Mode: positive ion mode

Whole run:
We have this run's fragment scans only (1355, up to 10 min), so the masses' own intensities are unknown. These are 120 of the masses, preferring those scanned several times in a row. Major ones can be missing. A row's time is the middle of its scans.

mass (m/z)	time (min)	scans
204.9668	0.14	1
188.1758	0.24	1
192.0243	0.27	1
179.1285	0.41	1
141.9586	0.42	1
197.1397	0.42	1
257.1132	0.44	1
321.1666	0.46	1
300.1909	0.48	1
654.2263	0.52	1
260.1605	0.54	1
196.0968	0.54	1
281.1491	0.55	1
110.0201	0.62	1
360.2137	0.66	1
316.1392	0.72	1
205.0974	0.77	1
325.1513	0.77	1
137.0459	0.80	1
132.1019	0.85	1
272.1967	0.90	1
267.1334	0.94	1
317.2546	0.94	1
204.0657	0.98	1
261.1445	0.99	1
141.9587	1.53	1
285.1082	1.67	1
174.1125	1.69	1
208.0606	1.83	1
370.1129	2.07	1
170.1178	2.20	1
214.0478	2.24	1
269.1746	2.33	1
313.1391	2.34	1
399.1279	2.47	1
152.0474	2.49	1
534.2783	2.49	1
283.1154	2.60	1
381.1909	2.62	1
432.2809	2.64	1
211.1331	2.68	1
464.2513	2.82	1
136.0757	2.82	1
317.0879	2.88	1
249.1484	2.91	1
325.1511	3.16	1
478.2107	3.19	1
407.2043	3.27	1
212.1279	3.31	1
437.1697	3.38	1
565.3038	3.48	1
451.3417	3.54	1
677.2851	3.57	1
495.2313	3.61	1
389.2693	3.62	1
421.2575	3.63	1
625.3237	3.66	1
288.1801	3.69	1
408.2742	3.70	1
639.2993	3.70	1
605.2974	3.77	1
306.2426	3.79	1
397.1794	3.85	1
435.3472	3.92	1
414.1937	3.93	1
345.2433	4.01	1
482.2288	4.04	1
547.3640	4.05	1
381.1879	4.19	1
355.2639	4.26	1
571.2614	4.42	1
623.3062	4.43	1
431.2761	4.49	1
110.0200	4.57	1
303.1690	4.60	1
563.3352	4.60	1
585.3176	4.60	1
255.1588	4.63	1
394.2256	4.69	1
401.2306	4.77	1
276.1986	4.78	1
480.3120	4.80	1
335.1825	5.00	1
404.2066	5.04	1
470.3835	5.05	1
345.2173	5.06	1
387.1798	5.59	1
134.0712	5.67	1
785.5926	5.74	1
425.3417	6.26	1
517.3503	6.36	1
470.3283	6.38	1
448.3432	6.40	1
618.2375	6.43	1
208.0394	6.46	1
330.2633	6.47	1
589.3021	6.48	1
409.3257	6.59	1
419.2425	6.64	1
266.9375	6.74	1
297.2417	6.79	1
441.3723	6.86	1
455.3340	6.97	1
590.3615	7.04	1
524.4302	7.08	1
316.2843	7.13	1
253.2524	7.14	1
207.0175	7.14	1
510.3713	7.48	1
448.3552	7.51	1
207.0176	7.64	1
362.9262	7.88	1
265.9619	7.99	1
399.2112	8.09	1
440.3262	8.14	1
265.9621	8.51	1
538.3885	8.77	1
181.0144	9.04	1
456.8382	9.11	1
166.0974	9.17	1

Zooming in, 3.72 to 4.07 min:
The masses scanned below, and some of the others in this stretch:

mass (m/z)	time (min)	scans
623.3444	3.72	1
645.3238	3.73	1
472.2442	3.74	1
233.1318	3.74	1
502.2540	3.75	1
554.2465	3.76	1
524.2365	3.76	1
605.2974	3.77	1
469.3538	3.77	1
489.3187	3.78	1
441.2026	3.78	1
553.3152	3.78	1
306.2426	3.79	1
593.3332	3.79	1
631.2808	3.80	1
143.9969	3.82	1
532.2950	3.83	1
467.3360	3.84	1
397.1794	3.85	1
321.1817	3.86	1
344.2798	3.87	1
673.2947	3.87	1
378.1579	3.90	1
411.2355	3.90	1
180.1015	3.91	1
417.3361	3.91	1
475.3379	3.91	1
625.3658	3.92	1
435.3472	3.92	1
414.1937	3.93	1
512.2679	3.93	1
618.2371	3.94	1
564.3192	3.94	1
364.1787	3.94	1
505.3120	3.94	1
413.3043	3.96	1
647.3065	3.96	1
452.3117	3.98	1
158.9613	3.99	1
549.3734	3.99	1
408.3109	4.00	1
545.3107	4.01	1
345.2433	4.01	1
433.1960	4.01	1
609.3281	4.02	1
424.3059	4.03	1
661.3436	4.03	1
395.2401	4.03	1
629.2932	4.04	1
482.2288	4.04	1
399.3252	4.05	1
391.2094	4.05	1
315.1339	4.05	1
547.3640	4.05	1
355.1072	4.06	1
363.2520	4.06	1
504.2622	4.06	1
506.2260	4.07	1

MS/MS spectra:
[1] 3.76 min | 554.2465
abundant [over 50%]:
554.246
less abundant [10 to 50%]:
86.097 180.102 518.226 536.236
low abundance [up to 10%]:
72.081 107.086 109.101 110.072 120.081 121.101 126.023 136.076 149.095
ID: Mass differences fit H2O to 536.236, 2 H2O to 518.226. By mass alone: 136.076 C8H10NO+, 121.101 C9H13+, 120.081 C8H10N+, 109.101 C8H13+, 107.086 C8H11+, 86.097 C5H12N+, 72.081 C4H10N+. Commonly read as 136.076 (tyrosine immonium), 120.081 (phenylalanine immonium), 86.097 (leucine or isoleucine immonium), though other structures fit. No formula scored well. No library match.

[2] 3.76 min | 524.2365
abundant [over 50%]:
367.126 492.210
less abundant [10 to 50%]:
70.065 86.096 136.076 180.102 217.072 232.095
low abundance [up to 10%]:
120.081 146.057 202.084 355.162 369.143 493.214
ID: Mass differences fit CH4O to 492.210. By mass alone: 136.076 C8H10NO+, 120.081 C8H10N+, 86.096 C5H12N+, 70.065 C4H8N+. Commonly read as 136.076 (tyrosine immonium), 86.096 (leucine or isoleucine immonium), though other structures fit. No formula scored well. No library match.

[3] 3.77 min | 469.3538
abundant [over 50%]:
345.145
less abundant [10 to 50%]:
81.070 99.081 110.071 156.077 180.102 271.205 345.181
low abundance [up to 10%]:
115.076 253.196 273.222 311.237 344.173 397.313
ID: Tentative composition C27H49O6+. Much of the strong signal is not assigned to this ion.

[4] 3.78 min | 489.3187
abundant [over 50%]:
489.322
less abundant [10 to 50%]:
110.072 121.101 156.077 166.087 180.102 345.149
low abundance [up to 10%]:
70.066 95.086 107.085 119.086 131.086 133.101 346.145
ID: By mass alone: 156.077 C6H10N3O2+, 133.101 C10H13+, 131.086 C10H11+, 121.101 C9H13+, 119.086 C9H11+, 107.085 C8H11+, 95.086 C7H11+, 70.066 C4H8N+. Commonly read as 70.066 (proline immonium), though other structures fit. No formula scored well. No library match.

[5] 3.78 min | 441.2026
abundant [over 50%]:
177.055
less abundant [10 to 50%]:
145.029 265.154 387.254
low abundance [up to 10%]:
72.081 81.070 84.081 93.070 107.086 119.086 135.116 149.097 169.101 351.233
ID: Likely Diferuloyl putrescine, COc1cc(C=CC(=O)NCCCCNC(=O)C=Cc2ccc(O)c(OC)c2)ccc1O (C24H28N2O6, [M+H]+). Likely class: Cinnamic acids and derivatives.
Peaks:
72.081 C4H10N+
81.070 C6H9+
84.081 C5H10N+
93.070 C7H9+
119.086 C9H11+
145.029 C9H5O2+
149.097 C10H13O+
177.055 C10H9O3+ feruloyl acylium
265.154 C14H21N2O3+ (piece *NCCCCNC(=O)C=Cc1ccc(O)c(OC)c1)
Structure candidates for C24H28N2O6 [M+H]+, most likely first:
Diferuloyl putrescine, COc1cc(C=CC(=O)NCCCCNC(=O)C=Cc2ccc(O)c(OC)c2)ccc1O (78%)
other (22%)

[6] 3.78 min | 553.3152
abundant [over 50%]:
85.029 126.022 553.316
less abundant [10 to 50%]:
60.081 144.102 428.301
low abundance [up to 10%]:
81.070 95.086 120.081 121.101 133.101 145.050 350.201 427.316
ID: Tentative composition C25H49N2O9S+.
Peaks:
60.081 C3H10N+
81.070 C6H9+
85.029 C4H5O2+
95.086 C7H11+
120.081 C8H10N+
121.101 C9H13+
126.022 C2H8NO3S+
133.101 C10H13+
144.102 C7H14NO2+
145.050 C6H9O4+
350.201 C16H32NO5S+
427.316 C23H43N2O5+
428.301 C23H42NO6+
553.316 precursor
Structure candidates for C25H48N2O9S [M+H]+, most likely first:
C[N+](C)(C)CC(CC(=O)[O-])OC(=O)CC(O)CCCCCCCCCCCCC(=O)NCCS(=O)(=O)O (in silico) (12%)
other (88%)

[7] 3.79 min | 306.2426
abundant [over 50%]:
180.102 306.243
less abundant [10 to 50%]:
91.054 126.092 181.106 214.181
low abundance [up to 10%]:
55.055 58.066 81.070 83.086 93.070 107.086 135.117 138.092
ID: Likely formula C19H32NO2 ([M]+, ion C19H32NO2+). This scan alone may not settle the call.
Peaks:
55.055 C4H7+
58.066 C3H8N+
81.070 C6H9+
83.086 C6H11+
91.054 C7H7+
93.070 C7H9+
126.092 C7H12NO+
180.102 C10H14NO2+
214.181 C12H24NO2+ (C7H8 lost)
306.243 precursor
Structure candidates for C19H32NO2 [M]+, most likely first:
C[N+](C)(CCCCCCCCCC(=O)O)Cc1ccccc1 (in silico) (17%)
other (83%)

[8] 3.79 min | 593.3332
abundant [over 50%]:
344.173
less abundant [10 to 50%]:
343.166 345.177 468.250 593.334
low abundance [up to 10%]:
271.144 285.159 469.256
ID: Likely formula C33H44N4O6 ([M+H]+, ion C33H45N4O6+). Likely class: Tetrapyrroles and derivatives.
Peaks:
285.159 C17H21N2O2+
343.166 C19H23N2O4+
344.173 C19H24N2O4+•
468.250 C26H34N3O5+
469.256 C28H37O6+
593.334 precursor
Structure candidates for C33H44N4O6 [M+H]+, most likely first:
CCC1=C(C)C(Cc2[nH]c(C=C3N=C(CC4NC(=O)C(C)C4CC)C(C)=C3CCC(=O)O)c(CCC(=O)O)c2C)NC1=O (in silico) (16%)
other (84%)

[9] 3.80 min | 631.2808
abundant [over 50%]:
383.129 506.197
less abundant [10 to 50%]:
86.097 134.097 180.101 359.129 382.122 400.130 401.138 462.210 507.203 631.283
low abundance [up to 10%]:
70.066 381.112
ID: By mass alone: 134.097 C9H12N+, 86.097 C5H12N+, 70.066 C4H8N+. Commonly read as 86.097 (leucine or isoleucine immonium), though other structures fit. No formula scored well. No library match.

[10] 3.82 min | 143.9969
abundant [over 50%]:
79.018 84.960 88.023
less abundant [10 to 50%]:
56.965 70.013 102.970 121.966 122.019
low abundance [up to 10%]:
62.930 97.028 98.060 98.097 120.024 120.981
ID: Likely inorganic or metal-containing ion. This scan alone may not settle the call.

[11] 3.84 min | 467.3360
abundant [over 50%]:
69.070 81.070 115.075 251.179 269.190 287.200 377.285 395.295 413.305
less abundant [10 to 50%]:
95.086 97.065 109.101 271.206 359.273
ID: Likely formula C27H46O6 ([M+H]+, ion C27H47O6+). Likely class: Steroids and steroid derivatives.
Peaks:
69.070 C5H9+
81.070 C6H9+
95.086 C7H11+
97.065 C6H9O+
109.101 C8H13+
115.075 C6H11O2+
251.179 C19H23+
377.285 C27H37O+
395.295 C27H39O2+
413.305 C27H41O3+ (3 H2O lost)
Structure candidates for C27H46O6 [M+H]+, most likely first:
CC(C(O)CCC(C)(O)CO)C1C(O)CC2C3CC=C4CC(O)CCC4(C)C3C(O)CC21C (in silico) (10%)
CC(C)(O)CCC(O)C(C)(O)C1CCC2=C3CC(O)C4CC(O)C(O)CC4(C)C3CCC21C (7%)
other (83%)

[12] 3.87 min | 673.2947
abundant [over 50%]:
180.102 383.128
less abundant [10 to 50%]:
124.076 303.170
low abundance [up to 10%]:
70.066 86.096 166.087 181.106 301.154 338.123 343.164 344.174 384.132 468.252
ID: By mass alone: 166.087 C9H12NO2+, 86.096 C5H12N+. No formula scored well. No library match.

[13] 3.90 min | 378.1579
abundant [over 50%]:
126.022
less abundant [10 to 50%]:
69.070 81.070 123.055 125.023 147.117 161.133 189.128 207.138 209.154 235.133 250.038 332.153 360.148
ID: Mass differences fit H2O to 360.148, CH2O2 to 332.153. Candidate ion formulas, none certain: C16H28NO7S+, score 0.60; C19H25ClN3O3+, score 0.22; C18H25N3O4P+, score 0.16. Top candidate: [M+H]+ of C16H27NO7S. Assuming C16H28NO7S+: peaks explained: 360.148 C16H26NO6S+, 332.153 C15H26NO5S+, 250.038 C8H12NO6S+, 235.133 C14H19O3+, 209.154 C13H21O2+, 207.138 C13H19O2+, 189.128 C13H17O+, 161.133 C12H17+, 147.117 C11H15+, 126.022 C2H8NO3S+, 125.023 C6H5O3+, 81.070 C6H9+, 69.070 C5H9+. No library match.

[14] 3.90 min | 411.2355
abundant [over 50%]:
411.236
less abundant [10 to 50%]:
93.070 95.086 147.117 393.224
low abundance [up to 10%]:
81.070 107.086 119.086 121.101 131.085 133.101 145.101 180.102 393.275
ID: Mass differences fit H2O to 393.224. By mass alone: 147.117 C11H15+, 145.101 C11H13+, 133.101 C10H13+, 131.085 C10H11+, 121.101 C9H13+, 119.086 C9H11+, 107.086 C8H11+, 95.086 C7H11+, 93.070 C7H9+, 81.070 C6H9+. Candidate ion formulas, none certain: C17H35N2O9+, score 0.23. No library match.

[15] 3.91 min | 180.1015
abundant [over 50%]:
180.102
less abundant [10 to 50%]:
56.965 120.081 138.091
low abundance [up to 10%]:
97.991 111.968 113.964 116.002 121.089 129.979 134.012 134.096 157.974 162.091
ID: Composition C10H14NO2+; not identified further.

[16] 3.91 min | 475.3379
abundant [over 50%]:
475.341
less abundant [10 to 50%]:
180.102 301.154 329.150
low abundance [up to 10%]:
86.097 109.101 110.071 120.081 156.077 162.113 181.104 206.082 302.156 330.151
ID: By mass alone: 156.077 C6H10N3O2+, 120.081 C8H10N+, 110.071 C5H8N3+, 109.101 C8H13+, 86.097 C5H12N+. No formula scored well. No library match.

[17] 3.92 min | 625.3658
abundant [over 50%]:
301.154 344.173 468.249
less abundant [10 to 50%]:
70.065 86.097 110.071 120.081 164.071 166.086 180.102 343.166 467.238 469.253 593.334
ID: By mass alone: 120.081 C8H10N+, 110.071 C5H8N3+, 86.097 C5H12N+, 70.065 C4H8N+. Commonly read as 120.081 (phenylalanine immonium), 86.097 (leucine or isoleucine immonium), 70.065 (proline immonium), though other structures fit. No formula scored well. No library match.

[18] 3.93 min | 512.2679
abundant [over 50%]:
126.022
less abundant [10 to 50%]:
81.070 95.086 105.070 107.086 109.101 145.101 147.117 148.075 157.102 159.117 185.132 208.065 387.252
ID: Likely formula C26H41NO7S ([M+H]+, ion C26H42NO7S+). Likely class: Steroids and steroid derivatives.
Peaks:
81.070 C6H9+
95.086 C7H11+
105.070 C8H9+
107.086 C8H11+
109.101 C8H13+
126.022 C2H8NO3S+
145.101 C11H13+
147.117 C11H15+
148.075 C9H10NO+
157.102 C12H13+
159.117 C12H15+
185.132 C14H17+
208.065 C7H14NO4S+
387.252 C24H35O4+

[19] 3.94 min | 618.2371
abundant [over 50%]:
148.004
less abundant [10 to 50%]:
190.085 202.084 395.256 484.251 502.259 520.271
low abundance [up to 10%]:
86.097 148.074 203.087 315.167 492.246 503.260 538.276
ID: [M+Na]+ of C26H45NO10S2; a weak lead is 3-Sulfocholyltaurine, CC(CCC(=O)NCCS(=O)(=O)O)C1CCC2C3C(O)CC4CC(OS(=O)(=O)O)CCC4(C)C3CC(O)C12C or something close to it. Likely class: Steroids and steroid derivatives.
Peaks:
148.074 C7H11NNaO+
190.085 C9H13NNaO2+
202.084 C10H13NNaO2+
520.271 C26H43NNaO6S+ (H2O4S lost)
Structure candidates for C26H45NO10S2 [M+Na]+, most likely first:
3-Sulfocholyltaurine, CC(CCC(=O)NCCS(=O)(=O)O)C1CCC2C3C(O)CC4CC(OS(=O)(=O)O)CCC4(C)C3CC(O)C12C (13%)
CC(CCC(=O)NCCS(=O)(=O)O)C1CCC2C3C(OS(=O)(=O)O)CC4CC(O)CCC4(C)C3CC(O)C12C (9%)
CC(CCC(=O)NCCS(=O)(=O)O)C1CCC2C3C(OS(=O)(=O)O)C(O)C4CC(O)CCC4(C)C3CCC12C (7%)
other (71%)

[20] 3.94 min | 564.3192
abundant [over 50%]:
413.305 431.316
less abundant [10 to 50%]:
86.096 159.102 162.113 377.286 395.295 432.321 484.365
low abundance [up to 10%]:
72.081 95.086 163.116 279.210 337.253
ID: Tentative composition C27H50NO9S+.

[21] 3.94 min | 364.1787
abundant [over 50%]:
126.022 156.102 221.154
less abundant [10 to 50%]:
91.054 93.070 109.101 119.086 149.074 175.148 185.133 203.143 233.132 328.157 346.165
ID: A weak lead: FA 14:2;O2 amide of taurine, C16H29NO6S, [M+H]+.
Peaks:
91.054 C7H7+
93.070 C7H9+
109.101 C8H13+
119.086 C9H11+
126.022 C2H8NO3S+
156.102 C8H14NO2+
175.148 C13H19+
185.133 C14H17+
203.143 C14H19O+
221.154 C14H21O2+
328.157 C16H26NO4S+ (2 H2O lost)

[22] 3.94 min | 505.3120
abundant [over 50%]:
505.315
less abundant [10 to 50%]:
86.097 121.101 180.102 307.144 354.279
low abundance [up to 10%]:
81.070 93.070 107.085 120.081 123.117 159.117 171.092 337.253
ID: By mass alone: 159.117 C12H15+, 123.117 C9H15+, 121.101 C9H13+, 120.081 C8H10N+, 107.085 C8H11+, 93.070 C7H9+, 86.097 C5H12N+, 81.070 C6H9+. Commonly read as 120.081 (phenylalanine immonium), 86.097 (leucine or isoleucine immonium), though other structures fit. No formula scored well. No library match.

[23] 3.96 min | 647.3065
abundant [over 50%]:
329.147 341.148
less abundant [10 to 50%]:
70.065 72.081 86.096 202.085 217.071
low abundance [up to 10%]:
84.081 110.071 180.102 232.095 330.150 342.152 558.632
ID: Tentative composition C33H44N4NaO8+. This ion alone may not settle the call.
Peaks:
70.065 C4H8N+
72.081 C4H10N+
84.081 C5H10N+
86.096 C5H12N+
110.071 C5H8N3+
180.102 C10H14NO2+
232.095 C11H15NNaO3+

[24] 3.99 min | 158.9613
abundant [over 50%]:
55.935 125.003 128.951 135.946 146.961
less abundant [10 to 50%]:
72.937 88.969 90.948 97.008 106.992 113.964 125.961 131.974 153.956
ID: Likely inorganic or metal-containing ion.

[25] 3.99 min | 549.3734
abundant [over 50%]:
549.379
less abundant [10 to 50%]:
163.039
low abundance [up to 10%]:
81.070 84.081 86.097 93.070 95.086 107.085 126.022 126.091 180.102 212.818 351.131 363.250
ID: By mass alone: 107.085 C8H11+, 95.086 C7H11+, 93.070 C7H9+, 86.097 C5H12N+, 84.081 C5H10N+, 81.070 C6H9+. Commonly read as 86.097 (leucine or isoleucine immonium), 84.081 (lysine or pipecolate immonium), though other structures fit. No formula scored well. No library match.

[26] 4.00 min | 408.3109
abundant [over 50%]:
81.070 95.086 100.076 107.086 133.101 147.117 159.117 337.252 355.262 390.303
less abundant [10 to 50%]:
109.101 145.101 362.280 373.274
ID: Mass differences fit H2O + NH3 to 373.274. By mass alone: 159.117 C12H15+, 147.117 C11H15+, 145.101 C11H13+, 133.101 C10H13+, 109.101 C8H13+, 107.086 C8H11+, 95.086 C7H11+, 81.070 C6H9+. No formula scored well. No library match.

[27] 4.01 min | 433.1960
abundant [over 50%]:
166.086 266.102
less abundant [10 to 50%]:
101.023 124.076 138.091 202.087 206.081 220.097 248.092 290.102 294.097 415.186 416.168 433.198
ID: Composition C22H29N2O7+; not identified further.
Peaks:
101.023 C4H5O3+
124.076 C7H10NO+
138.091 C8H12NO+
166.086 C9H12NO2+
202.087 C12H12NO2+
206.081 C11H12NO3+
220.097 C12H14NO3+
248.092 C13H14NO4+
266.102 C13H16NO5+
290.102 C15H16NO5+
294.097 C14H16NO6+
415.186 C22H27N2O6+ (H2O lost)
416.168 C22H26NO7+ (NH3 lost)
433.198 precursor

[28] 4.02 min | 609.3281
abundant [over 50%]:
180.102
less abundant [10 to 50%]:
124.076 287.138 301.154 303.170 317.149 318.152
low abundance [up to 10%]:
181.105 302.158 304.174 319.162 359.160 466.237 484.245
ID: Likely formula C33H44N4O7 ([M+H]+, ion C33H45N4O7+). Likely class: Tetrapyrroles and derivatives.
Peaks:
124.076 C7H10NO+
180.102 C10H14NO2+
287.138 C16H19N2O3+
301.154 C17H21N2O3+
303.170 C17H23N2O3+
317.149 C17H21N2O4+
319.162 C12H23N4O6+
359.160 C19H23N2O5+
466.237 C31H32NO3+
484.245 C26H34N3O6+

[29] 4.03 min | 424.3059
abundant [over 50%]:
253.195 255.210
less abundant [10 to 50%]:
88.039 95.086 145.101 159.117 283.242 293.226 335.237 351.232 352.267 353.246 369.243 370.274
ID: Tentative composition C24H42NO5+. Likely class: Steroids and steroid derivatives.
Peaks:
88.039 C3H6NO2+
95.086 C7H11+
145.101 C11H13+
159.117 C12H15+
283.242 C21H31+
293.226 C22H29+
335.237 C24H31O+
353.246 C24H33O2+
370.274 C24H36NO2+ (3 H2O lost)

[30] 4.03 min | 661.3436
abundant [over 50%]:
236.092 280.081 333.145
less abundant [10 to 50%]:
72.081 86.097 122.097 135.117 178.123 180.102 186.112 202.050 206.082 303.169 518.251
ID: By mass alone: 135.117 C10H15+, 122.097 C8H12N+, 86.097 C5H12N+, 72.081 C4H10N+. Commonly read as 86.097 (leucine or isoleucine immonium), though other structures fit. No formula scored well. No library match.

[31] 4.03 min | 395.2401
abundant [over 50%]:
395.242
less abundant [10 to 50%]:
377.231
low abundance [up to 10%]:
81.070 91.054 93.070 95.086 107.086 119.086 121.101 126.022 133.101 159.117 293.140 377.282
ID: Mass differences fit H2O to 377.231. By mass alone: 159.117 C12H15+, 133.101 C10H13+, 121.101 C9H13+, 119.086 C9H11+, 107.086 C8H11+, 95.086 C7H11+, 93.070 C7H9+, 91.054 C7H7+, 81.070 C6H9+. Commonly read as 91.054 (benzyl or tropylium), though other structures fit. No formula scored well. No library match.

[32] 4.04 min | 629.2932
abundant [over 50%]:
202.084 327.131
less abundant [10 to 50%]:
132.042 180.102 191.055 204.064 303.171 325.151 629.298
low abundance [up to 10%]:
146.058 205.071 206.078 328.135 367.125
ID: Likely formula C33H42N4O7 ([M+Na]+, ion C33H42N4NaO7+). Likely class: Tetrapyrroles and derivatives.
Peaks:
132.042 C6H7NNaO+
146.058 C7H9NNaO+
180.102 C10H14NO2+
202.084 C10H13NNaO2+
204.064 C9H11NNaO3+
629.298 precursor

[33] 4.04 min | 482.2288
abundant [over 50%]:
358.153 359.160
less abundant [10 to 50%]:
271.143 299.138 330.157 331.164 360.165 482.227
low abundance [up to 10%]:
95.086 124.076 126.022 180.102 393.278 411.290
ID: Likely formula C26H31N3O6 ([M+H]+, ion C26H32N3O6+). Likely class: Tetrapyrroles and derivatives.
Peaks:
95.086 C7H11+
124.076 C7H10NO+
180.102 C10H14NO2+
271.143 C16H19N2O2+
299.138 C17H19N2O3+
330.157 C18H22N2O4+•
331.164 C18H23N2O4+
358.153 C19H22N2O5+•
359.160 C19H23N2O5+
482.227 precursor

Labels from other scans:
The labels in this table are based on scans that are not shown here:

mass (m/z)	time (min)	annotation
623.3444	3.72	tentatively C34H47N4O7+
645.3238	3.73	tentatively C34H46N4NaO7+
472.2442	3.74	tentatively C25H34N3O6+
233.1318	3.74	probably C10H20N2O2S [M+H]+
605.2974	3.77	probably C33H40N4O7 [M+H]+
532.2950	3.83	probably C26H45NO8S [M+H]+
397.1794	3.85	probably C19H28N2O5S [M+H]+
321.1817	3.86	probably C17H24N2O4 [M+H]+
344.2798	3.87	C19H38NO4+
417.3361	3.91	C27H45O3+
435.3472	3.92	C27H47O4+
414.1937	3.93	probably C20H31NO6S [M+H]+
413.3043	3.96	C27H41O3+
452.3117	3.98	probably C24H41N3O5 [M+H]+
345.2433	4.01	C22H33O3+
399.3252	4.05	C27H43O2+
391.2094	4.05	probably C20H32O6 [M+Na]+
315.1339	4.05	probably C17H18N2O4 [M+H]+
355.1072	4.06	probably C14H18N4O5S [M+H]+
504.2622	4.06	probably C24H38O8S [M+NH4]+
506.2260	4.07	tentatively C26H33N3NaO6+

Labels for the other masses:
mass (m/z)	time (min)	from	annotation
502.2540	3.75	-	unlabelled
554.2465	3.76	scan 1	unlabelled
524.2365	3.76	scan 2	unlabelled
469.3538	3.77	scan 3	tentatively C27H49O6+ (the spectrum may be mixed)
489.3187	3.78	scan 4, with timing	probably [M+Na]+ of the molecule that gives 467.3360 (C27H46O6)
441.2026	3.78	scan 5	likely Diferuloyl putrescine, C24H28N2O6 [M+H]+
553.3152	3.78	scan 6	tentatively C25H49N2O9S+
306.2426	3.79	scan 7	probably C19H32NO2 [M]+
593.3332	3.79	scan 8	probably C33H44N4O6 [M+H]+
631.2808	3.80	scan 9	unlabelled
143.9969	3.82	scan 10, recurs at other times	probably an inorganic or metal-containing ion (perhaps background, or a peak's tail)
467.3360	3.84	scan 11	probably C27H46O6 [M+H]+
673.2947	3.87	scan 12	unlabelled
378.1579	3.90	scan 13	unlabelled
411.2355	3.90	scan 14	unlabelled
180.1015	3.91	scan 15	probably C10H14NO2+
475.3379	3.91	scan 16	unlabelled
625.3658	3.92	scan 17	unlabelled
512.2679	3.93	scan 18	probably C26H41NO7S [M+H]+
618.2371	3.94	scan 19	tentatively 3-Sulfocholyltaurine or an isomer, C26H45NO10S2 [M+Na]+
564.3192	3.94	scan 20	tentatively C27H50NO9S+
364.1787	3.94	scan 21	tentatively FA 14:2;O2 amide of taurine, C16H29NO6S [M+H]+
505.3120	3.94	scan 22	unlabelled
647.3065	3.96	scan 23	tentatively C33H44N4NaO8+
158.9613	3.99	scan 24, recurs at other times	probably an inorganic or metal-containing ion (perhaps background, or a peak's tail)
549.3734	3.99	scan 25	unlabelled
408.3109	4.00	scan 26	unlabelled
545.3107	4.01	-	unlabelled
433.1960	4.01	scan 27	C22H29N2O7+
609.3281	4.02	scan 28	probably C33H44N4O7 [M+H]+
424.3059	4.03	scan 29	tentatively C24H42NO5+
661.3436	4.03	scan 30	unlabelled
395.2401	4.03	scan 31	unlabelled
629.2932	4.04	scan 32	probably C33H42N4O7 [M+Na]+
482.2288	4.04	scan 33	probably C26H31N3O6 [M+H]+
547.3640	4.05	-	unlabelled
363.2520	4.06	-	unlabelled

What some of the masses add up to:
- At 3.84 min, 2 masses probably come from one molecule, C27H46O6: 467.3360 [M+H]+ and 489.3187 [M+Na]+.